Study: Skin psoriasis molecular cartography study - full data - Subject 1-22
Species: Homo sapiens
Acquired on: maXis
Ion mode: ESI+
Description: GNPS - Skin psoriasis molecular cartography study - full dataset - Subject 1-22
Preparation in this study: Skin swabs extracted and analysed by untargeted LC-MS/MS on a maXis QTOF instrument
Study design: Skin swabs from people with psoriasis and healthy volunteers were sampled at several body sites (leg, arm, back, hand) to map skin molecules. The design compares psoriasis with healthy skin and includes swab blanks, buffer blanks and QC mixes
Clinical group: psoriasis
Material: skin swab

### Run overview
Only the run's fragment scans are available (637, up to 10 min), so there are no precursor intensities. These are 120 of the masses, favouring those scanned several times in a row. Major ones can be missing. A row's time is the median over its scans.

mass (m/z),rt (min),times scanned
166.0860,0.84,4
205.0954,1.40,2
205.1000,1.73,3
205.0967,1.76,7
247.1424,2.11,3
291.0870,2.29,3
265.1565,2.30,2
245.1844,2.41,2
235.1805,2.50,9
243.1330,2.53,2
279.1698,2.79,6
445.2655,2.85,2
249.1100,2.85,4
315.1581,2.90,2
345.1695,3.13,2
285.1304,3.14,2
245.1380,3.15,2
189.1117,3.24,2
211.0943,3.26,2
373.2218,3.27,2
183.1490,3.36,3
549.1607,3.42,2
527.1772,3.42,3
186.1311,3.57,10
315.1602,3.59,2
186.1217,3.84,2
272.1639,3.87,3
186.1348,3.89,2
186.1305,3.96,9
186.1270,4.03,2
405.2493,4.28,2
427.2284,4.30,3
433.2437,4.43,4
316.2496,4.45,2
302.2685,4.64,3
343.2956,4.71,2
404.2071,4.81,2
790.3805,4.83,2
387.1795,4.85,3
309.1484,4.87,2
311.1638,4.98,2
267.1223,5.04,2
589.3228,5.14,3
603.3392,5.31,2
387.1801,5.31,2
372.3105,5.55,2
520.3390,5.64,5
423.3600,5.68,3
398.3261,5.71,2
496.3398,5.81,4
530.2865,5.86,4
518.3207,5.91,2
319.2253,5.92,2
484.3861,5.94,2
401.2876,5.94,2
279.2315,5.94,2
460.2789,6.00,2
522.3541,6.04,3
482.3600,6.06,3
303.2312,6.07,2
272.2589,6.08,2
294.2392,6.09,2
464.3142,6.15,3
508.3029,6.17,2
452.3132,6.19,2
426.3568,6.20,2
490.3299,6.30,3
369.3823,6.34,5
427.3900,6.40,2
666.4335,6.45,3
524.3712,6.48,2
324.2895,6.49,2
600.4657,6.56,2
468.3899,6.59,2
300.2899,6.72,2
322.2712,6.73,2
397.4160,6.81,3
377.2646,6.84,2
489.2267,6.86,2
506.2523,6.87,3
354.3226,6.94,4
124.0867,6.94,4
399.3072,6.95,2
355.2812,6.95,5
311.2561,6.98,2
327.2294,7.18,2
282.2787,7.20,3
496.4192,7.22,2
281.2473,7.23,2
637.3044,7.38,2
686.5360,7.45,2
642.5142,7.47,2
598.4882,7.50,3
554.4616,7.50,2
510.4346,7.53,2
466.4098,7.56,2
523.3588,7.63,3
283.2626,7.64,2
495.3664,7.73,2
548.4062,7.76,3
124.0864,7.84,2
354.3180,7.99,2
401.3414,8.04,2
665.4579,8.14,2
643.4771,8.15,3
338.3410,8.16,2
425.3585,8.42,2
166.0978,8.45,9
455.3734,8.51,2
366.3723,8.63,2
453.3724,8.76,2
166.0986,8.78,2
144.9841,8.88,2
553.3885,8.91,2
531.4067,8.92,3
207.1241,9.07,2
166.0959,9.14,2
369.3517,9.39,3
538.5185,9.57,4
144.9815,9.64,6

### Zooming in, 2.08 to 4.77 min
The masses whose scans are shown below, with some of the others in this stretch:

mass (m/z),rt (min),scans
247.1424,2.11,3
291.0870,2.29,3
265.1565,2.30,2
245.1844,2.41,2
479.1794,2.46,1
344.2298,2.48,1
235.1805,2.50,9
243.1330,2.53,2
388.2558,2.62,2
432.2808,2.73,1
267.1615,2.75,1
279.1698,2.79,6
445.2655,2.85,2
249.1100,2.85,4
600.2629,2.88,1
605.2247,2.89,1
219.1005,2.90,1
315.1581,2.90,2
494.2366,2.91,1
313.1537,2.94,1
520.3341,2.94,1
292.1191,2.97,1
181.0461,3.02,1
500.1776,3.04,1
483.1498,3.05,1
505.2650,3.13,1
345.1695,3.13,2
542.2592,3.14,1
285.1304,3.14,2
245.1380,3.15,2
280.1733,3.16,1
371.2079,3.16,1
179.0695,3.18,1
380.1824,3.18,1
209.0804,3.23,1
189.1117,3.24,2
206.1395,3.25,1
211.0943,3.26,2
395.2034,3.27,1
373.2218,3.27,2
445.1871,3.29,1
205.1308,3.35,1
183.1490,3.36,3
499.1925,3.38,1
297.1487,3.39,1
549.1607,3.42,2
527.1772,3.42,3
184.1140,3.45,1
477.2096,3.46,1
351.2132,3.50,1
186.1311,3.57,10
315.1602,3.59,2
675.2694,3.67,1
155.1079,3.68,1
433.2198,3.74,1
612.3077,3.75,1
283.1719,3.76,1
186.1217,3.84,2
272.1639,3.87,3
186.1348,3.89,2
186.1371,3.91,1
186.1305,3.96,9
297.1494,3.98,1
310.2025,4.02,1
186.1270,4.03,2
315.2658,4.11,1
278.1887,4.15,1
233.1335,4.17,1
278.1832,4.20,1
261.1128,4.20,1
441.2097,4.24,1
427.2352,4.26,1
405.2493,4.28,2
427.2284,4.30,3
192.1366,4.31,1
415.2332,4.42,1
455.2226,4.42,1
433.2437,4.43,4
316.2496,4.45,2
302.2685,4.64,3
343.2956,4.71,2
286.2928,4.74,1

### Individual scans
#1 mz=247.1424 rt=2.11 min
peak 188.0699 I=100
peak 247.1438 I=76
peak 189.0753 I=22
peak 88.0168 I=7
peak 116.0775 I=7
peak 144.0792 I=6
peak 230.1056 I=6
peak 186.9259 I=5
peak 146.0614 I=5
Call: Composition C14H19N2O2+; not identified further. This scan alone may not settle the call.

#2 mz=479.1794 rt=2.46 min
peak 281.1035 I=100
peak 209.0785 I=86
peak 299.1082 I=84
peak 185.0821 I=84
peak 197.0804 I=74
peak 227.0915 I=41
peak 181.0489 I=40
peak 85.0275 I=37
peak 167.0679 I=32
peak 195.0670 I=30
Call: Tentative composition C20H31O13+. This scan alone may not settle the call.

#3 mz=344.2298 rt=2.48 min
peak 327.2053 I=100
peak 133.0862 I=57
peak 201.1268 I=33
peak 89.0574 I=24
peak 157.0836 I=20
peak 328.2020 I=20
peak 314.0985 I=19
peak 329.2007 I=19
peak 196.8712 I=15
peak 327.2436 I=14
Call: Composition C14H34NO8+; not identified further. This scan alone may not settle the call.

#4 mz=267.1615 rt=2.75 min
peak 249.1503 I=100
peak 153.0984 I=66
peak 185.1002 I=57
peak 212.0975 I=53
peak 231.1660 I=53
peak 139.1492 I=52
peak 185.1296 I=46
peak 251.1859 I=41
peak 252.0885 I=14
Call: Precursor loses H2O to 249.1503. Small ions: 139.1492 C10H19+.

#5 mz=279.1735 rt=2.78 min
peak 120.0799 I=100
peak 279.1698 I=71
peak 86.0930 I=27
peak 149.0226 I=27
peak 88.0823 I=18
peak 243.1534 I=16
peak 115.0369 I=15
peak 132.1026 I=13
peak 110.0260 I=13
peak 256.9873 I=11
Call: Formula candidates: C12H27N2O3S+, score 0.29. Precursor loses 2 H2O to 243.1534. Small ions: 132.1026 C6H14NO2+.

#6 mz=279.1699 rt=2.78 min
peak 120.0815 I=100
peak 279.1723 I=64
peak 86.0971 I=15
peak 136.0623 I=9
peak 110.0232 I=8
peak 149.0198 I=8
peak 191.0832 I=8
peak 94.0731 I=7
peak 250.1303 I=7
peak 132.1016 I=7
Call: Ion C15H23N2O3+, likely [M+H]+ of C15H22N2O3; structure open. This scan alone may not settle the call.

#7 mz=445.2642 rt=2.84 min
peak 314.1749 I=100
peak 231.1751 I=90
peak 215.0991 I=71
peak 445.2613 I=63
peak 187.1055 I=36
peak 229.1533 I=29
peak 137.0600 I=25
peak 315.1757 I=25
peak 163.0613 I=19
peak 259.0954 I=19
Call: Tentative composition C20H37N4O7+. This scan alone may not settle the call.
Candidates for C20H36N4O7 [M+H]+, with the chance of each: 0.04 COC(=O)C(NC(=O)C(NC(=O)C(NC(=O)C(N)CC(=O)O)C(C)C)C(C)C)C(C)C (in silico); 0.03 CC(C)CC(NC(=O)C(NC(=O)C(NC(=O)C(N)CC(=O)O)C(C)C)C(C)C)C(=O)O (in silico); 0.03 CCC(C)C(NC(=O)C(NC(=O)C(NC(=O)C(N)CC(=O)O)C(C)C)C(C)C)C(=O)O (in silico); 0.90 something else

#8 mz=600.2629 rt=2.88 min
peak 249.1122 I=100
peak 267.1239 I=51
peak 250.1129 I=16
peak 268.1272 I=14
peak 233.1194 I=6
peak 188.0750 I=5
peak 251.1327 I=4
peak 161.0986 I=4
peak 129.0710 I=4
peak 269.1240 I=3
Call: Tentatively Lyoniresinol 9'-glucoside, COc1cc(C2c3c(cc(OC)c(O)c3OC)CC(CO)C2COC2OC(CO)C(O)C(O)C2O)cc(OC)c1O or a related isomer (C28H38O13, [M+NH4]+). Class: Lignan glycosides.

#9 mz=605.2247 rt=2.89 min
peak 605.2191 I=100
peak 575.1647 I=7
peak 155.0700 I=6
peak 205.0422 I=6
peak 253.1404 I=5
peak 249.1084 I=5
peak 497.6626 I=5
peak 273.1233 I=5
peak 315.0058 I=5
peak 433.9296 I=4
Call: Tentative composition C28H38NaO13+. This scan alone may not settle the call.

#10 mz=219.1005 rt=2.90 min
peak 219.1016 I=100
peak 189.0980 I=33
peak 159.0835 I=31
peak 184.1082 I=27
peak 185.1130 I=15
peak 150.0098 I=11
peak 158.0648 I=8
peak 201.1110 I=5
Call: Tentative composition C13H15O3+. This scan alone may not settle the call.

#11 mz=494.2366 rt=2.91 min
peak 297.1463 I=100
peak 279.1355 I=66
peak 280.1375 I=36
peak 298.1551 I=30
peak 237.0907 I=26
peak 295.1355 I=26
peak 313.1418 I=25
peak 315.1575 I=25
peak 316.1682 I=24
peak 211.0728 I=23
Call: Tentative composition C25H36NO9+. This scan alone may not settle the call.

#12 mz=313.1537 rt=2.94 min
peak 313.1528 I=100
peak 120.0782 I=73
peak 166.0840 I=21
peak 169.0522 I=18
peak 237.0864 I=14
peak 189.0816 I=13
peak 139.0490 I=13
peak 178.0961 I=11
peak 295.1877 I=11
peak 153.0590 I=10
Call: Tentatively Phe-Phe, NC(Cc1ccccc1)C(=O)NC(Cc1ccccc1)C(=O)O or a related isomer (C18H20N2O3, [M+H]+).

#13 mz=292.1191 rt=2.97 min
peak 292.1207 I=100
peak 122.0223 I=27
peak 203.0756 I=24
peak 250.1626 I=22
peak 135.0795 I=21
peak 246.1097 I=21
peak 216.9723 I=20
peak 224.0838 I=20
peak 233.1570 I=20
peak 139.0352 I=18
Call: Tentative composition C12H22NO5S+. This scan alone may not settle the call.

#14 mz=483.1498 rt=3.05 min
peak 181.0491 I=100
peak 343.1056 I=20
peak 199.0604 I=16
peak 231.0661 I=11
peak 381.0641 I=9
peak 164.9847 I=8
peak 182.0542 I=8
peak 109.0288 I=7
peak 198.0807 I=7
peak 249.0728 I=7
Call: Tentative composition C22H27O12+. Another ion of the same compound would help confirm this.

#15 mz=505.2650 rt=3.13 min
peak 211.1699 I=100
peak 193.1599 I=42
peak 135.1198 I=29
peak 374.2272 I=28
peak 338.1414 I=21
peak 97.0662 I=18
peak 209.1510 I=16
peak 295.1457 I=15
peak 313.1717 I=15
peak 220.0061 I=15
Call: Ion C24H41O11+, likely [M+H]+ of C24H40O11; structure open.

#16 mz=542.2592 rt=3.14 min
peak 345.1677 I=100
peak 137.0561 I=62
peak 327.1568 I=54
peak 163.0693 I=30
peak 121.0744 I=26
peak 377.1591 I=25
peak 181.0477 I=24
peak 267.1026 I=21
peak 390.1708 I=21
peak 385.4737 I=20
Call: Tentative composition C26H40NO11+.

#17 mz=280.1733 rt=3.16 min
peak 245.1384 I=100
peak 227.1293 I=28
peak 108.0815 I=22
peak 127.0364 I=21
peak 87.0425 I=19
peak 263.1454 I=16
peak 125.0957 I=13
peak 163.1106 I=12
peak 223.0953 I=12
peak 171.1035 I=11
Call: Composition C12H26NO6+; not identified further. This scan alone may not settle the call.

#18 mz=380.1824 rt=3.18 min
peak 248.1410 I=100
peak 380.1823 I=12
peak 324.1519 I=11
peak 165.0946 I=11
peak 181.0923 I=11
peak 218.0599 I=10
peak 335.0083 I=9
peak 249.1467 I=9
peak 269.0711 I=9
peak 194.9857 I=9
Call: Ion C18H26N3O6+, likely [M+H]+ of C18H25N3O6; structure open. This scan alone may not settle the call.
Candidates for C18H25N3O6 [M+H]+, with the chance of each: 0.35 CCCCCC(=O)Cc1cnc2ccn(C3OC(CO)C(O)C3O)c(=O)n12; 0.65 something else

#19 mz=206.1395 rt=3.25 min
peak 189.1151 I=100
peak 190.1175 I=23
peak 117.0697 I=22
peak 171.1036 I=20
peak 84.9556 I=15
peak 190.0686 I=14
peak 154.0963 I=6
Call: Tentative composition C9H20NO4+. This scan alone may not settle the call.

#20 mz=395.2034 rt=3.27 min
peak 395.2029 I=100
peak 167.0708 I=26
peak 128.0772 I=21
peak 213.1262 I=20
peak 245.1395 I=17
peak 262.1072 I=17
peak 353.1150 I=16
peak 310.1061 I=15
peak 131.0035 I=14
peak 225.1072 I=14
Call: Composition C19H32NaO7+; not identified further. Another ion of the same compound would help confirm this.

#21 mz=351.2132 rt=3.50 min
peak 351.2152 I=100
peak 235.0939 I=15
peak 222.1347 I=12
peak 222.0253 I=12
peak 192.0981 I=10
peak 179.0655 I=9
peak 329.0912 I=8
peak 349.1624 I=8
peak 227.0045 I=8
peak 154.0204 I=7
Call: Tentative composition C20H31O5+. This scan alone may not settle the call.

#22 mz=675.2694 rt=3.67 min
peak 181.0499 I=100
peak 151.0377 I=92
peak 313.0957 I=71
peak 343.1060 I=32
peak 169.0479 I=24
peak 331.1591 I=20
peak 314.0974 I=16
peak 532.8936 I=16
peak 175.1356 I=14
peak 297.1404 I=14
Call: Tentative composition C34H43O14+. This scan alone may not settle the call.

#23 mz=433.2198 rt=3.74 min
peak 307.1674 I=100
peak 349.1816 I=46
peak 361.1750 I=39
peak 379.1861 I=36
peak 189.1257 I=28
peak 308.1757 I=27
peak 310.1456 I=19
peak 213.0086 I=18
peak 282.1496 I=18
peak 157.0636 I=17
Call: Composition C24H33O7+; not identified further. This scan alone may not settle the call.

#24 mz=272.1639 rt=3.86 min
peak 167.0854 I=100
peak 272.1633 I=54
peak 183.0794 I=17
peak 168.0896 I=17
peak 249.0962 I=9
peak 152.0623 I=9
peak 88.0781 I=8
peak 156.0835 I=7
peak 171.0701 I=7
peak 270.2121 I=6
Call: Composition C17H22NO2+; not identified further. Class: Benzene and substituted derivatives. This scan alone may not settle the call.

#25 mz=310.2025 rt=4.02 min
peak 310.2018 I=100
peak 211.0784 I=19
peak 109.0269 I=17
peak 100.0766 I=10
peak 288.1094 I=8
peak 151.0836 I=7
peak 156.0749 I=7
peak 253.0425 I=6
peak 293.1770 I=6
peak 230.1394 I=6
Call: Tentative composition C17H28NO4+. This scan alone may not settle the call.

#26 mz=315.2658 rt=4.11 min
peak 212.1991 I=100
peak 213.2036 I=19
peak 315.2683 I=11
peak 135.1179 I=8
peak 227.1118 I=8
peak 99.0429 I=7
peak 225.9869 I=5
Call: [M+H]+ of C17H34N2O3; best candidate, uncertain: 2-[3-(decanoylamino)propyl-dimethylazaniumyl]acetate, CCCCCCCCCC(=O)NCCC[N+](C)(C)CC(=O)[O-].
Candidates for C17H34N2O3 [M+H]+, with the chance of each: 0.51 2-[3-(decanoylamino)propyl-dimethylazaniumyl]acetate, CCCCCCCCCC(=O)NCCC[N+](C)(C)CC(=O)[O-]; 0.49 something else

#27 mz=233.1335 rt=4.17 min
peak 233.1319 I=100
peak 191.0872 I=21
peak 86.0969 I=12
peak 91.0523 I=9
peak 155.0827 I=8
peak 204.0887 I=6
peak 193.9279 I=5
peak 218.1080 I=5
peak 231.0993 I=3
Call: Precursor loses C3H6 to 191.0872. Small ions: 86.0969 C5H12N+. Possible markers: 86.0969 (leucine or isoleucine immonium).

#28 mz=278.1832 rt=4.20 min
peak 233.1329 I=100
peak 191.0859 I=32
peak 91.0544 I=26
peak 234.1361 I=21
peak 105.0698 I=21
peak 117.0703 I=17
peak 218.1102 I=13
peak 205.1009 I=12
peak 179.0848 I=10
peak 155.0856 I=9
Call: Not annotated.

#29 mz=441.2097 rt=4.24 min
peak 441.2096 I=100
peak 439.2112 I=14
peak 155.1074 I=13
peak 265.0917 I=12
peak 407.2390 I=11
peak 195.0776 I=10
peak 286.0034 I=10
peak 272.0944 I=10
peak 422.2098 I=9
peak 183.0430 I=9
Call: Tentative composition C20H34NaO9+. Another ion of the same compound would help confirm this.

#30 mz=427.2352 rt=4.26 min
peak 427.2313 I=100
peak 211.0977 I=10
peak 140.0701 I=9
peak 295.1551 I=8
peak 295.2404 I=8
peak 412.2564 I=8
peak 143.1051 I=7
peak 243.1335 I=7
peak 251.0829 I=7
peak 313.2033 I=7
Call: Unassigned.

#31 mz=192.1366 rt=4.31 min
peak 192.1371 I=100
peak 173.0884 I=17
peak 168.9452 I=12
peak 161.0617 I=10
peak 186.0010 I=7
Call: Tentative composition C12H18NO+. This scan alone may not settle the call.

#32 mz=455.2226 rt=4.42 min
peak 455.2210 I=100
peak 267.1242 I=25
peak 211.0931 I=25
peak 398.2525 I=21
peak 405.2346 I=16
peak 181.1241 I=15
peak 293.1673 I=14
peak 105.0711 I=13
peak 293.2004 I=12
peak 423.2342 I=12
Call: Tentative composition C21H36NaO9+. Another ion of the same compound would help confirm this.

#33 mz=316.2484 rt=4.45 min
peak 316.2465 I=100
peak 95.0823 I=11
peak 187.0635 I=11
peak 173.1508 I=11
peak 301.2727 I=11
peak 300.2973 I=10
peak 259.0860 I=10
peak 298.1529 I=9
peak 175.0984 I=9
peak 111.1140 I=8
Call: Tentative composition C17H34NO4+. This scan alone may not settle the call.

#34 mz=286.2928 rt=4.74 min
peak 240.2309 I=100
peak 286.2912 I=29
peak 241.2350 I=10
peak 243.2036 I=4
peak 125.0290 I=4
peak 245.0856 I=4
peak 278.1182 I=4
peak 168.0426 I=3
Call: Tentative composition C17H37N2O+. The selected precursor is its M+1 isotope peak.

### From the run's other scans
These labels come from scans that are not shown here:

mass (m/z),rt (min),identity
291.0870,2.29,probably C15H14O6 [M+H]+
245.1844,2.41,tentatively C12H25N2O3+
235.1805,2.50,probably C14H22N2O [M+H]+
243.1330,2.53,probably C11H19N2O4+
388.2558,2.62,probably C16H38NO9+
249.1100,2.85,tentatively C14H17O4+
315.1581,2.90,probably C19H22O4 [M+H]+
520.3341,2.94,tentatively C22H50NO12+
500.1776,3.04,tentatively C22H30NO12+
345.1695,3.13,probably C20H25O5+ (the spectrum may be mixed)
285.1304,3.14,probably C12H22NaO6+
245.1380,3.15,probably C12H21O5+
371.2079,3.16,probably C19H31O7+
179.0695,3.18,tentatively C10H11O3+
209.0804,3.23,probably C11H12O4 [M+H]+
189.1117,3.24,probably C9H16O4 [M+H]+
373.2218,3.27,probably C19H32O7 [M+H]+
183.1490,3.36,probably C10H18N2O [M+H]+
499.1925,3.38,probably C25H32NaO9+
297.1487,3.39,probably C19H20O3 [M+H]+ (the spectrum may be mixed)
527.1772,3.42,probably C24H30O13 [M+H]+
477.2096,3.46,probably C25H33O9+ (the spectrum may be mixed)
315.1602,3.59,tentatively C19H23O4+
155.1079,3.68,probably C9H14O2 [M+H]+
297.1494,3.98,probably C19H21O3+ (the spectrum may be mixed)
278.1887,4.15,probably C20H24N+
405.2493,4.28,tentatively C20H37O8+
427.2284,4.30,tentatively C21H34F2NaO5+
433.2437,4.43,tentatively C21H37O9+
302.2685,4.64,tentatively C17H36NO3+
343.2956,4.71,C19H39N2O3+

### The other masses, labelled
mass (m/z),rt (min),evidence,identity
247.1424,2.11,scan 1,probably C14H19N2O2+
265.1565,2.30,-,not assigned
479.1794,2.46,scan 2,tentatively C20H31O13+
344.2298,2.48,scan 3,probably C14H34NO8+
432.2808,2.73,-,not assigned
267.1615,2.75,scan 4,not assigned
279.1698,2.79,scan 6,probably C15H22N2O3 [M+H]+
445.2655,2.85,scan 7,tentatively C20H37N4O7+
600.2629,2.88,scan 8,"tentatively Lyoniresinol 9'-glucoside or an isomer, C28H38O13 [M+NH4]+"
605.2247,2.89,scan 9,tentatively C28H38NaO13+
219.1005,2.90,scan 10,tentatively C13H15O3+
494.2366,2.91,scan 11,tentatively C25H36NO9+
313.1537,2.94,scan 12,"tentatively Phe-Phe or an isomer, C18H20N2O3 [M+H]+"
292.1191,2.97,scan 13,tentatively C12H22NO5S+
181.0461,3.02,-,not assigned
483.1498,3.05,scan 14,tentatively C22H27O12+
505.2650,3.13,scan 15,probably C24H40O11 [M+H]+
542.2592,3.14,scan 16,tentatively C26H40NO11+
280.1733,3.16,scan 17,probably C12H26NO6+
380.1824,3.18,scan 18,probably C18H25N3O6 [M+H]+
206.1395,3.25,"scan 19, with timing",probably [M+NH4]+ of the molecule that gives 189.1117 (C9H16O4)
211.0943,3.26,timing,probably [M+Na]+ of the molecule that gives 189.1117 (C9H16O4)
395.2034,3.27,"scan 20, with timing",probably [M+Na]+ of the molecule that gives 373.2218 (C19H32O7)
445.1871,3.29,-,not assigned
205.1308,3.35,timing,probably [M+Na]+ of the molecule that gives 183.1490 (C10H18N2O)
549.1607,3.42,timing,probably [M+Na]+ of the molecule that gives 527.1772 (C24H30O13)
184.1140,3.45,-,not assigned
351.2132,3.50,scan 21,tentatively C20H31O5+
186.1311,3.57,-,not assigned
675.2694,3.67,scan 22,tentatively C34H43O14+
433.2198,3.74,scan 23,probably C24H33O7+
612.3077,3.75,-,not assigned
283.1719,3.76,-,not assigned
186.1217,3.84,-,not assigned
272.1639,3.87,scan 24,probably C17H22NO2+
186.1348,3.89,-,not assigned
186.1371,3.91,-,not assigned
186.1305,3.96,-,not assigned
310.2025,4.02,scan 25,tentatively C17H28NO4+
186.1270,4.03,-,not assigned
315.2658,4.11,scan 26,"tentatively 2-[3-(decanoylamino)propyl-dimethylazaniumyl]acetate, C17H34N2O3 [M+H]+, usually a lab contaminant"
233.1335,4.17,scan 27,not assigned
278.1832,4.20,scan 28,not assigned
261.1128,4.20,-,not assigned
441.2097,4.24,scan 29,tentatively C20H34NaO9+
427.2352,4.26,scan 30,not assigned
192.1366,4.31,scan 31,tentatively C12H18NO+
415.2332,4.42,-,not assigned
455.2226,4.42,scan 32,tentatively C21H36NaO9+
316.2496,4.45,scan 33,tentatively C17H34NO4+
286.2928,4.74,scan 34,perhaps an isotope peak of C17H37N2O+

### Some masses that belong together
- At 3.24 min, 3 masses probably come from one molecule, C9H16O4: 189.1117 [M+H]+, 211.0943 [M+Na]+ and 206.1395 [M+NH4]+.
- At 3.27 min, 2 masses probably come from one molecule, C19H32O7: 373.2218 [M+H]+ and 395.2034 [M+Na]+.
- At 3.36 min, 2 masses probably come from one molecule, C10H18N2O: 183.1490 [M+H]+ and 205.1308 [M+Na]+.
- At 3.42 min, 2 masses probably come from one molecule, C24H30O13: 527.1772 [M+H]+ and 549.1607 [M+Na]+.